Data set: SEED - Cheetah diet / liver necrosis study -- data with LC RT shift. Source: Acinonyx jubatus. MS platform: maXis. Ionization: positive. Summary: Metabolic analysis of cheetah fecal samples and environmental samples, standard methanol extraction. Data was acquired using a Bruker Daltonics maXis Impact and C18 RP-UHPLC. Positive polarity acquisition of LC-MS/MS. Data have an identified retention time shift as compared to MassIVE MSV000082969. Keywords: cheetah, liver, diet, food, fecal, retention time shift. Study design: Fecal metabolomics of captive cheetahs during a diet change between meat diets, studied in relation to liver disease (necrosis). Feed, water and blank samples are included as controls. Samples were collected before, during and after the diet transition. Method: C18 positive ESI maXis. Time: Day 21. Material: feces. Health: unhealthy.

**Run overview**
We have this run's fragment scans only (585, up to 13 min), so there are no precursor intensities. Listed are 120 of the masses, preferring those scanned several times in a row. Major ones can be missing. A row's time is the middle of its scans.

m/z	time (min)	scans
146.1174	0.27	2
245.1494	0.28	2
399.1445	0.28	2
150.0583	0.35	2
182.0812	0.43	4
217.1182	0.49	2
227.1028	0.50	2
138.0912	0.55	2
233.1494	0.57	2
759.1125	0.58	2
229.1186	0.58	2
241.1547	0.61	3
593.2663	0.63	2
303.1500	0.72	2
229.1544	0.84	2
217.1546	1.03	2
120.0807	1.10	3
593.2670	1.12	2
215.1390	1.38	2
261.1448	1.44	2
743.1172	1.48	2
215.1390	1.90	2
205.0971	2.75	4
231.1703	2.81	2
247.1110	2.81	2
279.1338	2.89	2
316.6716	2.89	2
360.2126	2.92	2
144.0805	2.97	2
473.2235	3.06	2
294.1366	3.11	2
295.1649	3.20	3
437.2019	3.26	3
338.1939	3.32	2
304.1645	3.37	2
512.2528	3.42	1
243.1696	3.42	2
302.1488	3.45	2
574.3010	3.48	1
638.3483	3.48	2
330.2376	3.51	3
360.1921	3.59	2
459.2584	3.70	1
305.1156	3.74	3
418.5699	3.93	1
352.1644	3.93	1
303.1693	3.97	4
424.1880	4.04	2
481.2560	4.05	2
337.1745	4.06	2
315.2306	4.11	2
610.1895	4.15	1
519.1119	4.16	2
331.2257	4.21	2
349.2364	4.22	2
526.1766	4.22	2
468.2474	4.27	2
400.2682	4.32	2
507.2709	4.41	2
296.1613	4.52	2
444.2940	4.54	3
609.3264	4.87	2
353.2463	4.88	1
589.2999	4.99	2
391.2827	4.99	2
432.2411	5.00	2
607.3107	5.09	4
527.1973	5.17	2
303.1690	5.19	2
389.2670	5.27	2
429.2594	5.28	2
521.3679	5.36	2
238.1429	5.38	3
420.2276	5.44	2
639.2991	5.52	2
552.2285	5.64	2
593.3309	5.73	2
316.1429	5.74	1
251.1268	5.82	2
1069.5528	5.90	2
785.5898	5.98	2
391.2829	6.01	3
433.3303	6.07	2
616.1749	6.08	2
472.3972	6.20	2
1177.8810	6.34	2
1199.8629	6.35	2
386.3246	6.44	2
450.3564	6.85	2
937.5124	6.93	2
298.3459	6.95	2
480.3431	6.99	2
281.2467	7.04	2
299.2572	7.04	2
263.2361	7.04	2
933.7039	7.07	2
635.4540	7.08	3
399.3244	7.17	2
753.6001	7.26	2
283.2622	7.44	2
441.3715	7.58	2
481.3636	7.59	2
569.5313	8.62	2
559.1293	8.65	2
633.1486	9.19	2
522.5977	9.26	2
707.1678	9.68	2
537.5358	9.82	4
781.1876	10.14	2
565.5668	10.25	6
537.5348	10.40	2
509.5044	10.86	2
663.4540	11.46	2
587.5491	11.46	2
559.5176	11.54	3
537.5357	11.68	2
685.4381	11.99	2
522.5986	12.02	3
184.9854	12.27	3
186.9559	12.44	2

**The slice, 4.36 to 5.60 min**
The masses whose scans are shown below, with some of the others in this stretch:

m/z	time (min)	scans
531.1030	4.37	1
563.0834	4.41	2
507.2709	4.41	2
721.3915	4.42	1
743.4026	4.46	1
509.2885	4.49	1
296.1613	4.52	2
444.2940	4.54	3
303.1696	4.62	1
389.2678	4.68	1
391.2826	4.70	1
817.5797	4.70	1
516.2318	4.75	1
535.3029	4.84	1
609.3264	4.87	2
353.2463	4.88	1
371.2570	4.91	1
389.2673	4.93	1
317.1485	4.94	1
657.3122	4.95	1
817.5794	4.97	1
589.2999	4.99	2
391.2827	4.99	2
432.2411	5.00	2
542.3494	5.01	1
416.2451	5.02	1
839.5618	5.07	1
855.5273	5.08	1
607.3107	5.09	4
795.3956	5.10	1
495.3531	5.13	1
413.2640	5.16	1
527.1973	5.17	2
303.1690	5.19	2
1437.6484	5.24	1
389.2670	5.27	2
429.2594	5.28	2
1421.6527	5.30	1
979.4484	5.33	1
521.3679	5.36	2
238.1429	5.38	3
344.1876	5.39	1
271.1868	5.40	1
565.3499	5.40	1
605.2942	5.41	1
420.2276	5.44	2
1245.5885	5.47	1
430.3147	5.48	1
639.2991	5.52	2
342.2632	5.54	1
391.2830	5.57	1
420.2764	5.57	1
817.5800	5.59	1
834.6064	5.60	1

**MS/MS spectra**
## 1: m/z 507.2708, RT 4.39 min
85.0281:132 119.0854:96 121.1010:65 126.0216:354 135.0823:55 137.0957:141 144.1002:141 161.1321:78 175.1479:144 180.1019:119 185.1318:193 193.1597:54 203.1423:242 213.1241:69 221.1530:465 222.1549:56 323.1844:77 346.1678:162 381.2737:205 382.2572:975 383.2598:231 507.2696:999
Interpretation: Best ion formula, uncertain: C23H43N2O8S+.
Peaks: m/z 85.0281 C4H5O2+ | m/z 119.0854 C9H11+ | m/z 121.1010 C9H13+ | m/z 126.0216 C2H8NO3S+ | m/z 137.0957 C9H13O+ | m/z 161.1321 C12H17+ | m/z 175.1479 C13H19+ | m/z 180.1019 C10H14NO2+ | m/z 185.1318 C14H17+ | m/z 203.1423 C14H19O+ | m/z 221.1530 C14H21O2+ | m/z 323.1844 C18H27O5+ | m/z 346.1678 C16H28NO5S+ | m/z 381.2737 C21H37N2O4+ | m/z 382.2572 C21H36NO5+ | m/z 507.2696 precursor

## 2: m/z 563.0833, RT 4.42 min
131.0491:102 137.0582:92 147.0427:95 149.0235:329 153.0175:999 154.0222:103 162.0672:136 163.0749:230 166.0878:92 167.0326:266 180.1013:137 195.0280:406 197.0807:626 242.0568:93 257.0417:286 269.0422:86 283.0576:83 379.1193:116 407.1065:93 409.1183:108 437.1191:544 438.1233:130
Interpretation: Unknown.

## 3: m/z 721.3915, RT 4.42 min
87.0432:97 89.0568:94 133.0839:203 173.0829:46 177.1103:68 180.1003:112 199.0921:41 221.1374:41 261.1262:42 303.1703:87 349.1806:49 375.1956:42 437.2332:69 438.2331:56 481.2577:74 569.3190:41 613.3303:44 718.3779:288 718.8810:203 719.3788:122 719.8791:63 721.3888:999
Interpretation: Fragments with one fitting formula: 87.0432 C4H7O2+.

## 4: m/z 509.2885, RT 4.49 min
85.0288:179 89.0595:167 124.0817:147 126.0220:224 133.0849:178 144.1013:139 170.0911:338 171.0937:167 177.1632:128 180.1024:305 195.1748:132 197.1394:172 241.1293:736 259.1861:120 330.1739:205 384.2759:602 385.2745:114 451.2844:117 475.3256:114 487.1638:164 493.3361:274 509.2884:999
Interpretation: C23H45N2O8S+; most likely C23H44N2O8S as [M+H]+. No structure assigned. A better scan would help confirm this.
Peaks: m/z 85.0288 C4H5O2+ | m/z 89.0595 C4H9O2+ | m/z 126.0220 C2H8NO3S+ | m/z 133.0849 C6H13O3+ | m/z 144.1013 C7H14NO2+ | m/z 177.1632 C13H21+ | m/z 241.1293 C12H19NO4+• | m/z 330.1739 C16H28NO4S+ | m/z 385.2745 C22H41O3S+ | m/z 451.2844 C21H43N2O6S+ | m/z 509.2884 precursor
Structure candidates for C23H44N2O8S [M+H]+, most likely first: C[N+](C)(C)CC(CC(=O)[O-])OC(=O)CCCCCCCCCCCCC(=O)NCCS(=O)(=O)O (in silico) 0.17 | none of these 0.83

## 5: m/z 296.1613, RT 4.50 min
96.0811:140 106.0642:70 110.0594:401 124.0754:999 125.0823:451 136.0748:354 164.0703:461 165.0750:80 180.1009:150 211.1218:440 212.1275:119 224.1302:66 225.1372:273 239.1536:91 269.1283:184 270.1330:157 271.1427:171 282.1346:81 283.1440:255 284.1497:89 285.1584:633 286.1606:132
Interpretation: Fragments with one fitting formula: 124.0754 C7H10NO+, 106.0642 C7H8N+, 96.0811 C6H10N+.

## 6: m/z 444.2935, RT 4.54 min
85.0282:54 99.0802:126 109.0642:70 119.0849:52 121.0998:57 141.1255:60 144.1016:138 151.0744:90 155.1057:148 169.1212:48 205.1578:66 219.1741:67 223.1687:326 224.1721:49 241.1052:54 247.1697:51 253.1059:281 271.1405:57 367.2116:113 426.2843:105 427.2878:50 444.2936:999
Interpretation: Best ion formula, uncertain: C23H42NO7+.
Peaks: m/z 85.0282 C4H5O2+ | m/z 99.0802 C6H11O+ | m/z 109.0642 C7H9O+ | m/z 119.0849 C9H11+ | m/z 121.0998 C9H13+ | m/z 144.1016 C7H14NO2+ | m/z 151.0744 C9H11O2+ | m/z 155.1057 C9H15O2+ | m/z 169.1212 C10H17O2+ | m/z 205.1578 C14H21O+ | m/z 219.1741 C15H23O+ | m/z 223.1687 C14H23O2+ | m/z 241.1052 C12H17O5+ | m/z 271.1405 C13H21NO5+• | m/z 367.2116 C20H31O6+ | m/z 426.2843 C23H40NO6+ | m/z 444.2936 precursor

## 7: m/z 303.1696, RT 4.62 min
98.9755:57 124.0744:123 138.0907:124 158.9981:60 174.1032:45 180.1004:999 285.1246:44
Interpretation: Best ion formula, uncertain: C17H23N2O3+.
Peaks: m/z 124.0744 C7H10NO+ | m/z 138.0907 C8H12NO+ | m/z 180.1004 C10H14NO2+

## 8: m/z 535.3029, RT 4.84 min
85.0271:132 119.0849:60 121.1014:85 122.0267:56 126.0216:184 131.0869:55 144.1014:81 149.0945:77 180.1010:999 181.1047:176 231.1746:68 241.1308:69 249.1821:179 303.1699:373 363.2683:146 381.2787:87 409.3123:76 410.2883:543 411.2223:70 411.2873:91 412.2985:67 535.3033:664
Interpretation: C25H47N2O8S+; most likely C25H46N2O8S as [M+H]+. No structure assigned. A better scan would help confirm this.
Peaks: m/z 119.0849 C9H11+ | m/z 121.1014 C9H13+ | m/z 122.0267 C3H8NO2S+ | m/z 126.0216 C2H8NO3S+ | m/z 144.1014 C7H14NO2+ | m/z 180.1010 C10H14NO2+ | m/z 231.1746 C16H23O+ | m/z 363.2683 C18H39N2O3S+ | m/z 381.2787 C18H41N2O4S+ | m/z 410.2883 C23H40NO5+ | m/z 411.2873 C19H43N2O5S+ | m/z 535.3033 precursor
Structure candidates for C25H46N2O8S [M+H]+, most likely first: C[N+](C)(C)CC(CC(=O)[O-])OC(=O)CCCCCCCC=CCCCCCC(=O)NCCS(=O)(=O)O (in silico) 0.16 | none of these 0.84

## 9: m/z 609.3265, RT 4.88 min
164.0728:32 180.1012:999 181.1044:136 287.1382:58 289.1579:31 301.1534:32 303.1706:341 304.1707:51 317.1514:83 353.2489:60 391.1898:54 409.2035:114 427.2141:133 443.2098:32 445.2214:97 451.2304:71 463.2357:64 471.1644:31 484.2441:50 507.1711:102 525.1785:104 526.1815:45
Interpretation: C33H45N4O7+; most likely C33H44N4O7 as [M+H]+. No structure assigned. Class: Tetrapyrroles and derivatives.
Peaks: m/z 180.1012 C10H14NO2+ | m/z 287.1382 C16H19N2O3+ | m/z 303.1706 C17H23N2O3+ | m/z 391.1898 C25H27O4+ | m/z 427.2141 C28H29NO3+• | m/z 463.2357 C31H31N2O2+

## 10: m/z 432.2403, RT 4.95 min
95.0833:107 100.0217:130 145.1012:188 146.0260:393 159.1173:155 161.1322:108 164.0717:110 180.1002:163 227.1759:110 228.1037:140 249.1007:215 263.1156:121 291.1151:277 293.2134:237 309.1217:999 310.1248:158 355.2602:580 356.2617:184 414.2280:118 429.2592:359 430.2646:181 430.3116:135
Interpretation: Fragments with one fitting formula: 161.1322 C12H17+, 145.1012 C11H13+.

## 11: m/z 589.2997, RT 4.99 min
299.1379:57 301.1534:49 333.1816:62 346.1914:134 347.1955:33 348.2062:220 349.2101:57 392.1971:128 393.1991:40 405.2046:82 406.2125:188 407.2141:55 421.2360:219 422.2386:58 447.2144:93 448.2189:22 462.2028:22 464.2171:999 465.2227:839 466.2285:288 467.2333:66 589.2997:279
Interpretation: C33H41N4O6+; most likely C33H40N4O6 as [M+H]+. No structure assigned.
Peaks: m/z 299.1379 C17H19N2O3+ | m/z 301.1534 C17H21N2O3+ | m/z 346.1914 C22H24N3O+ | m/z 348.2062 C22H26N3O+ | m/z 405.2046 C26H29O4+ | m/z 447.2144 C28H31O5+ | m/z 464.2171 C26H30N3O5+ | m/z 465.2227 C26H31N3O5+• | m/z 589.2997 precursor
Structure candidates for C33H40N4O6 [M+H]+, most likely first: CC=C1C(=CC2=NC(=Cc3[nH]c(CC4NC(=O)C(CC)=C4C)c(C)c3CCC(=O)O)C(CCC(=O)O)=C2C)NC(=O)C1C (in silico) 0.13 | none of these 0.87

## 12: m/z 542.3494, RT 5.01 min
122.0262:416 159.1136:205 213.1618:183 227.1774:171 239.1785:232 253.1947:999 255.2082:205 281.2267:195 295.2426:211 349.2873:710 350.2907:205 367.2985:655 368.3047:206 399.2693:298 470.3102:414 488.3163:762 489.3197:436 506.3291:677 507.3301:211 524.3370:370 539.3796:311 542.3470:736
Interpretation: C29H52NO6S+; most likely C29H51NO6S as [M+H]+. No structure assigned. Class: Steroids and steroid derivatives.
Peaks: m/z 122.0262 C3H8NO2S+ | m/z 239.1785 C18H23+ | m/z 253.1947 C19H25+ | m/z 281.2267 C21H29+ | m/z 295.2426 C22H31+ | m/z 349.2873 C26H37+ | m/z 367.2985 C26H39O+ | m/z 399.2693 C26H39OS+ | m/z 488.3163 C29H46NO3S+ | m/z 506.3291 C29H48NO4S+ | m/z 524.3370 C29H50NO5S+ | m/z 542.3470 precursor

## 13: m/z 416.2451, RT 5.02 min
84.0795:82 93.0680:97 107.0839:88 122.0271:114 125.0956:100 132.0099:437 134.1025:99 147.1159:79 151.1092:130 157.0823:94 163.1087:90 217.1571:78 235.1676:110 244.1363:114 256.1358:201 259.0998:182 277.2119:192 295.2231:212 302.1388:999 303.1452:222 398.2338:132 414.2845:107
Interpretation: Mass differences fit H2O to 398.2338. Fragments with one fitting formula: 147.1159 C11H15+.

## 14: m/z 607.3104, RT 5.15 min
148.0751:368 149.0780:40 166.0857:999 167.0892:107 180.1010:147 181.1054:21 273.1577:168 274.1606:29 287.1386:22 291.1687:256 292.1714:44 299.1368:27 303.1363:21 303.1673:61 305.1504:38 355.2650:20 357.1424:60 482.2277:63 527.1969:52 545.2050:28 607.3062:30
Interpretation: C33H43N4O7+; most likely C33H42N4O7 as [M+H]+. No structure assigned.
Peaks: m/z 148.0751 C9H10NO+ | m/z 166.0857 C9H12NO2+ | m/z 180.1010 C10H14NO2+ | m/z 273.1577 C16H21N2O2+ | m/z 291.1687 C16H23N2O3+ | m/z 357.1424 C19H21N2O5+ | m/z 482.2277 C26H32N3O6+ | m/z 607.3062 precursor

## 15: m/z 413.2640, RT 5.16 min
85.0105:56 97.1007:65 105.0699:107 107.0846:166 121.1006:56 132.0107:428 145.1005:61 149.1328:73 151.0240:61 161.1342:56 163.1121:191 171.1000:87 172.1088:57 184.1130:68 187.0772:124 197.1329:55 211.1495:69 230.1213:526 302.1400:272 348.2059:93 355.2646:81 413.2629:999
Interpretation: Best ion formula, uncertain: C24H38NaO4+. A better scan would help confirm this.

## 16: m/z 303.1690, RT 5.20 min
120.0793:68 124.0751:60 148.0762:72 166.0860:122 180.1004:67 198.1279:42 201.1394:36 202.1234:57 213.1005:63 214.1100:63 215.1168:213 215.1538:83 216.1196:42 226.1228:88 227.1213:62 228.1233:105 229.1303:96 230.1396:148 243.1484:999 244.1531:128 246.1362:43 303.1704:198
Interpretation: [M+H]+ of C17H22N2O3; a weak lead is CCC1=C(C)C(=O)NC1=Cc1[nH]c(C)c(CCC(=O)O)c1C or something close to it. Class: Tetrapyrroles and derivatives.
Peaks: m/z 124.0751 C7H10NO+ | m/z 148.0762 C9H10NO+ | m/z 166.0860 C9H12NO2+ | m/z 180.1004 C10H14NO2+ | m/z 198.1279 C14H16N+ | m/z 213.1005 C13H13N2O+ | m/z 215.1168 C13H15N2O+ | m/z 215.1538 C14H19N2+ | m/z 226.1228 C15H16NO+ | m/z 230.1396 C14H18N2O+• | m/z 243.1484 C15H19N2O+ | m/z 303.1704 precursor
Structure candidates for C17H22N2O3 [M+H]+, most likely first: CCC1=C(C)C(=O)NC1=Cc1[nH]c(C)c(CCC(=O)O)c1C 0.20 | CCC1=C(CC)C(=Cc2[nH]cc(CCC(=O)O)c2C)NC1=O 0.04 | CCC1=C(C)C(=O)NC1=Cc1cc(C)c(CCCC(=O)O)[nH]1 0.03 | none of these 0.73

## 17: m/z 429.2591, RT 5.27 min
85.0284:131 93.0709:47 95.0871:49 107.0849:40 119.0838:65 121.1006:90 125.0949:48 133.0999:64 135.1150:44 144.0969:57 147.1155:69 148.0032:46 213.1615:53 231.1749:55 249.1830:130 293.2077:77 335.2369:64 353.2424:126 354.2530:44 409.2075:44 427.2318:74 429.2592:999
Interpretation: Best ion formula, uncertain: C24H38NaO5+.
Peaks: m/z 85.0284 C4H5O2+ | m/z 107.0849 C8H11+ | m/z 121.1006 C9H13+ | m/z 125.0949 C8H13O+ | m/z 133.0999 C10H13+ | m/z 147.1155 C11H15+ | m/z 293.2077 C16H30NaO3+ | m/z 335.2369 C24H31O+ | m/z 353.2424 C22H34NaO2+ | m/z 429.2592 precursor

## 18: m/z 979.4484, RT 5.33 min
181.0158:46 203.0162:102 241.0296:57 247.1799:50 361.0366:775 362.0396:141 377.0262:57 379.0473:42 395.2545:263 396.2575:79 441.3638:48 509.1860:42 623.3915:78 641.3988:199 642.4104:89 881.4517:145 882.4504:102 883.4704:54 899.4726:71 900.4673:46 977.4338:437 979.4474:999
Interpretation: Likely Betavulgaroside III, CC1(C)CCC2(C(=O)OC3OC(CO)C(O)C(O)C3O)CCC3(C)C(=CCC4C5(C)CCC(OC6OC(C(=O)O)C(O)C(OC(OCC(=O)O)C(O)C(=O)O)C6O)C(C)(C)C5CCC43C)C2C1 or a close isomer (C47H72O20, [M+Na]+).
Peaks: m/z 203.0162 C5H8NaO7+ | m/z 361.0366 C11H14NaO12+ | m/z 379.0473 C11H16NaO13+ | m/z 395.2545 C24H36NaO3+ | m/z 641.3988 C36H58NaO8+ | m/z 883.4704 C45H71O17+ | m/z 979.4474 precursor

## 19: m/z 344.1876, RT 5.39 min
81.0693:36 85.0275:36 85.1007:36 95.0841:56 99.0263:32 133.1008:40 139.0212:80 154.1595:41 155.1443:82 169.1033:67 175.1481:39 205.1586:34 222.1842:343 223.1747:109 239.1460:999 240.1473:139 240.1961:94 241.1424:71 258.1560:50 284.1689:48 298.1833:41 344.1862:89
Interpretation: Best ion formula, uncertain: C17H30NO4S+.
Peaks: m/z 133.1008 C10H13+ | m/z 139.0212 C7H7OS+ | m/z 154.1595 C10H20N+ | m/z 169.1033 C10H17S+ | m/z 222.1842 C14H24NO+ | m/z 239.1460 C14H23OS+ | m/z 240.1961 C14H26NO2+ | m/z 241.1424 C13H21O4+ | m/z 298.1833 C16H28NO2S+ | m/z 344.1862 precursor

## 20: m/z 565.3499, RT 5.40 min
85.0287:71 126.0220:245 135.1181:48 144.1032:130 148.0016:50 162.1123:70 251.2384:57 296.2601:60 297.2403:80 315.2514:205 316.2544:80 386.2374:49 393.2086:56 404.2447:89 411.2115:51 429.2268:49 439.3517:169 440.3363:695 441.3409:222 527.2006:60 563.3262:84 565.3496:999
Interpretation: C27H53N2O8S+; most likely C27H52N2O8S as [M+H]+. No structure assigned.
Peaks: m/z 85.0287 C4H5O2+ | m/z 126.0220 C2H8NO3S+ | m/z 162.1123 C7H16NO3+ | m/z 297.2403 C18H33O3+ | m/z 315.2514 C18H35O4+ | m/z 404.2447 C20H38NO5S+ | m/z 429.2268 C17H37N2O8S+ | m/z 439.3517 C25H47N2O4+ | m/z 440.3363 C25H46NO5+ | m/z 565.3496 precursor
Structure candidates for C27H52N2O8S [M+H]+, most likely first: C[N+](C)(C)CC(CC(=O)[O-])OC(=O)CCCCCCCCCCCCCCCCC(=O)NCCS(=O)(=O)O (in silico) 0.22 | none of these 0.78

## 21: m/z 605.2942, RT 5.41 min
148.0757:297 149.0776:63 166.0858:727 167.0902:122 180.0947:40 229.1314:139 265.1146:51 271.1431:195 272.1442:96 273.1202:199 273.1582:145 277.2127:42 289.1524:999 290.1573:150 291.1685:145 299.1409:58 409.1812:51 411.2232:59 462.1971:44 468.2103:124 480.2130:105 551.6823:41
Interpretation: C33H41N4O7+; most likely C33H40N4O7 as [M+H]+. No structure assigned. Class: Tetrapyrroles and derivatives.
Peaks: m/z 148.0757 C9H10NO+ | m/z 166.0858 C9H12NO2+ | m/z 271.1431 C16H19N2O2+ | m/z 273.1202 C12H19NO6+• | m/z 273.1582 C16H21N2O2+ | m/z 277.2127 C13H29N2O4+ | m/z 289.1524 C16H21N2O3+ | m/z 291.1685 C16H23N2O3+ | m/z 411.2232 C19H31N4O6+ | m/z 468.2103 C25H30N3O6+

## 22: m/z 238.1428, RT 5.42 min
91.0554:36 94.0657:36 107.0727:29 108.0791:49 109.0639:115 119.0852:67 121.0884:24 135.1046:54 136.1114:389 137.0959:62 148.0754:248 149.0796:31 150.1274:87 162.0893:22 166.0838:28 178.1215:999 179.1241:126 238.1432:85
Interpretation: C13H20NO3+; most likely C13H19NO3 as [M+H]+. No structure assigned.
Peaks: m/z 109.0639 C7H9O+ | m/z 119.0852 C9H11+ | m/z 136.1114 C9H14N+ | m/z 137.0959 C9H13O+ | m/z 148.0754 C9H10NO+ | m/z 150.1274 C10H16N+ | m/z 178.1215 C11H16NO+ | m/z 238.1432 precursor

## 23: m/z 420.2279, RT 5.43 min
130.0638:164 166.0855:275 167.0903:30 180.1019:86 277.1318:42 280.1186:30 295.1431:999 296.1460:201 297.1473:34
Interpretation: Best ion formula, uncertain: C25H30N3O3+.
Peaks: m/z 130.0638 C9H8N+ | m/z 166.0855 C9H12NO2+ | m/z 180.1019 C10H14NO2+ | m/z 277.1318 C18H17N2O+ | m/z 295.1431 C18H19N2O2+

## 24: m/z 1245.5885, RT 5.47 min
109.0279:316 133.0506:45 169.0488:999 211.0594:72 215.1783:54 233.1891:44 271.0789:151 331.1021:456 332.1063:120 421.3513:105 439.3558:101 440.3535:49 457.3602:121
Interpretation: [M+H]+ of C60H92O27; a weak lead is Soyasaponin Ah, CC(=O)OCC1OC(OC2C(O)COC(OC3C(O)C(C)(C)CC4C5=CCC6C7(C)CCC(OC8OC(C(=O)O)C(O)C(O)C8OC8OCC(O)C(O)C8O)C(C)(CO)C7CCC6(C)C5(C)CCC43C)C2O)C(OC(C)=O)C(OC(C)=O)C1OC(C)=O or something close to it. Class: Prenol lipids.
Peaks: m/z 109.0279 C6H5O2+ | m/z 169.0488 C8H9O4+ | m/z 211.0594 C10H11O5+ | m/z 215.1783 C16H23+ | m/z 233.1891 C16H25O+ | m/z 331.1021 C14H19O9+ | m/z 421.3513 C23H49O6+ | m/z 439.3558 C30H47O2+

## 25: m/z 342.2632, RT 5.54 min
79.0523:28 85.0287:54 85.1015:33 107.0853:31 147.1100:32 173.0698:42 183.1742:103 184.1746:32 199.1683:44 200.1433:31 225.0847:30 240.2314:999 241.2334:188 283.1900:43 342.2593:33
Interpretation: Ion formula C19H36NO4+; adduct and structure open.
Peaks: m/z 85.0287 C4H5O2+ | m/z 183.1742 C12H23O+ | m/z 199.1683 C12H23O2+ | m/z 240.2314 C15H30NO+ | m/z 283.1900 C16H27O4+ | m/z 342.2593 precursor

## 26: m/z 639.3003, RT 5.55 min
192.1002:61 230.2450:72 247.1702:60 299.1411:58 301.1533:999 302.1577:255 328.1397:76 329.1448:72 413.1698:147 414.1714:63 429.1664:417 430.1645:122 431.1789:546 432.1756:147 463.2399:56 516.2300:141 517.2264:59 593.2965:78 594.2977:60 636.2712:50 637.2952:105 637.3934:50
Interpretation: Ranked ion formulas (unconfirmed): C33H43N4O9+ 0.12.

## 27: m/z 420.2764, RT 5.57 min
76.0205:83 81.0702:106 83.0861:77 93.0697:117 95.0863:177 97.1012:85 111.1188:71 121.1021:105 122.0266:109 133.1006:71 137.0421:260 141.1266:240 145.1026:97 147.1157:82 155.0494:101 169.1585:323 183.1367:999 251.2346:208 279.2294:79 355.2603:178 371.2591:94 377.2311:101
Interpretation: Best ion formula, uncertain: C21H42NO5S+.
Peaks: m/z 76.0205 C2H6NS+ | m/z 81.0702 C6H9+ | m/z 83.0861 C6H11+ | m/z 93.0697 C7H9+ | m/z 97.1012 C7H13+ | m/z 122.0266 C3H8NO2S+ | m/z 133.1006 C10H13+ | m/z 137.0421 C8H9S+ | m/z 141.1266 C9H17O+ | m/z 147.1157 C11H15+ | m/z 155.0494 C11H7O+ | m/z 169.1585 C11H21O+ | m/z 183.1367 C11H19O2+

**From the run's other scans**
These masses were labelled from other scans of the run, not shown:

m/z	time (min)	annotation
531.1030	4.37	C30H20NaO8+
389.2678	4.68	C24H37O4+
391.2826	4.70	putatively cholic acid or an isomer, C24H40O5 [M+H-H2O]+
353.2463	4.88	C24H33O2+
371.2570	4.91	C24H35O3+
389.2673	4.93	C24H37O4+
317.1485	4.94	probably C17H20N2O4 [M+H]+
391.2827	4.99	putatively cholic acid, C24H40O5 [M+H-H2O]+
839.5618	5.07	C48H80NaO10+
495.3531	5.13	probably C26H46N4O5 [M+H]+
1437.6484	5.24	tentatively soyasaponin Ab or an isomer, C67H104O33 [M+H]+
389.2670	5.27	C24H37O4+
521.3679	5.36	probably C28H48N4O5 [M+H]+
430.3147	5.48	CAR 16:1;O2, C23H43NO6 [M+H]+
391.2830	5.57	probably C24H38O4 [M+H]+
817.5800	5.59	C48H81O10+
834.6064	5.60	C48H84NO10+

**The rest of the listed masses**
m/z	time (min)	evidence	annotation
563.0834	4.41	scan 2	not assigned
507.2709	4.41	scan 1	tentatively C23H43N2O8S+
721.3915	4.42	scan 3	not assigned
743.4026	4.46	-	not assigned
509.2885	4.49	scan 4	probably C23H44N2O8S [M+H]+
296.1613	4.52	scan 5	not assigned
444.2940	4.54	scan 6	tentatively C23H42NO7+
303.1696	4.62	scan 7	tentatively C17H23N2O3+
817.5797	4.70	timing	probably [2M+H]+ of the molecule that gives 391.2826 (putatively cholic acid or an isomer)
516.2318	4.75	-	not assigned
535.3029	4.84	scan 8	probably C25H46N2O8S [M+H]+
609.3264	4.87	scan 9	probably C33H44N4O7 [M+H]+
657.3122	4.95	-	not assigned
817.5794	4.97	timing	probably [2M+H]+ of the molecule that gives 391.2827 (putatively cholic acid)
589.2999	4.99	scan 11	probably C33H40N4O6 [M+H]+
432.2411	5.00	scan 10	not assigned
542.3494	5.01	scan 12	probably C29H51NO6S [M+H]+
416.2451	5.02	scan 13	not assigned
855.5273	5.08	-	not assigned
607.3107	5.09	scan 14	probably C33H42N4O7 [M+H]+
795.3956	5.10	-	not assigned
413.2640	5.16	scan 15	tentatively C24H38NaO4+
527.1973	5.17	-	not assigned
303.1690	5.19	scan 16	tentatively CCC1=C(C)C(=O)NC1=Cc1[nH]c(C)c(CCC(=O)O)c1C or an isomer, C17H22N2O3 [M+H]+
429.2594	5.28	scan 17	tentatively C24H38NaO5+
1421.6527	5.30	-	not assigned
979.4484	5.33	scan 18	likely Betavulgaroside III or an isomer, C47H72O20 [M+Na]+
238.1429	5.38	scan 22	probably C13H19NO3 [M+H]+
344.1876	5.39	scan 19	tentatively C17H30NO4S+
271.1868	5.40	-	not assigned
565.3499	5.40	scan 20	probably C27H52N2O8S [M+H]+
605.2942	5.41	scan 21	probably C33H40N4O7 [M+H]+
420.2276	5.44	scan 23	tentatively C25H30N3O3+
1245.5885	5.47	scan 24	tentatively Soyasaponin Ah or an isomer, C60H92O27 [M+H]+
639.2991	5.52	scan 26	not assigned
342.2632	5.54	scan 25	C19H36NO4+
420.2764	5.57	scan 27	tentatively C21H42NO5S+

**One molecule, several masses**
- At 4.70 min, 2 masses probably come from one molecule, putatively cholic acid or an isomer (C24H40O5): 391.2826 [M+H-H2O]+ and 817.5797 [2M+H]+.
- At 4.99 min, 2 masses probably come from one molecule, putatively cholic acid (C24H40O5): 391.2827 [M+H-H2O]+ and 817.5794 [2M+H]+.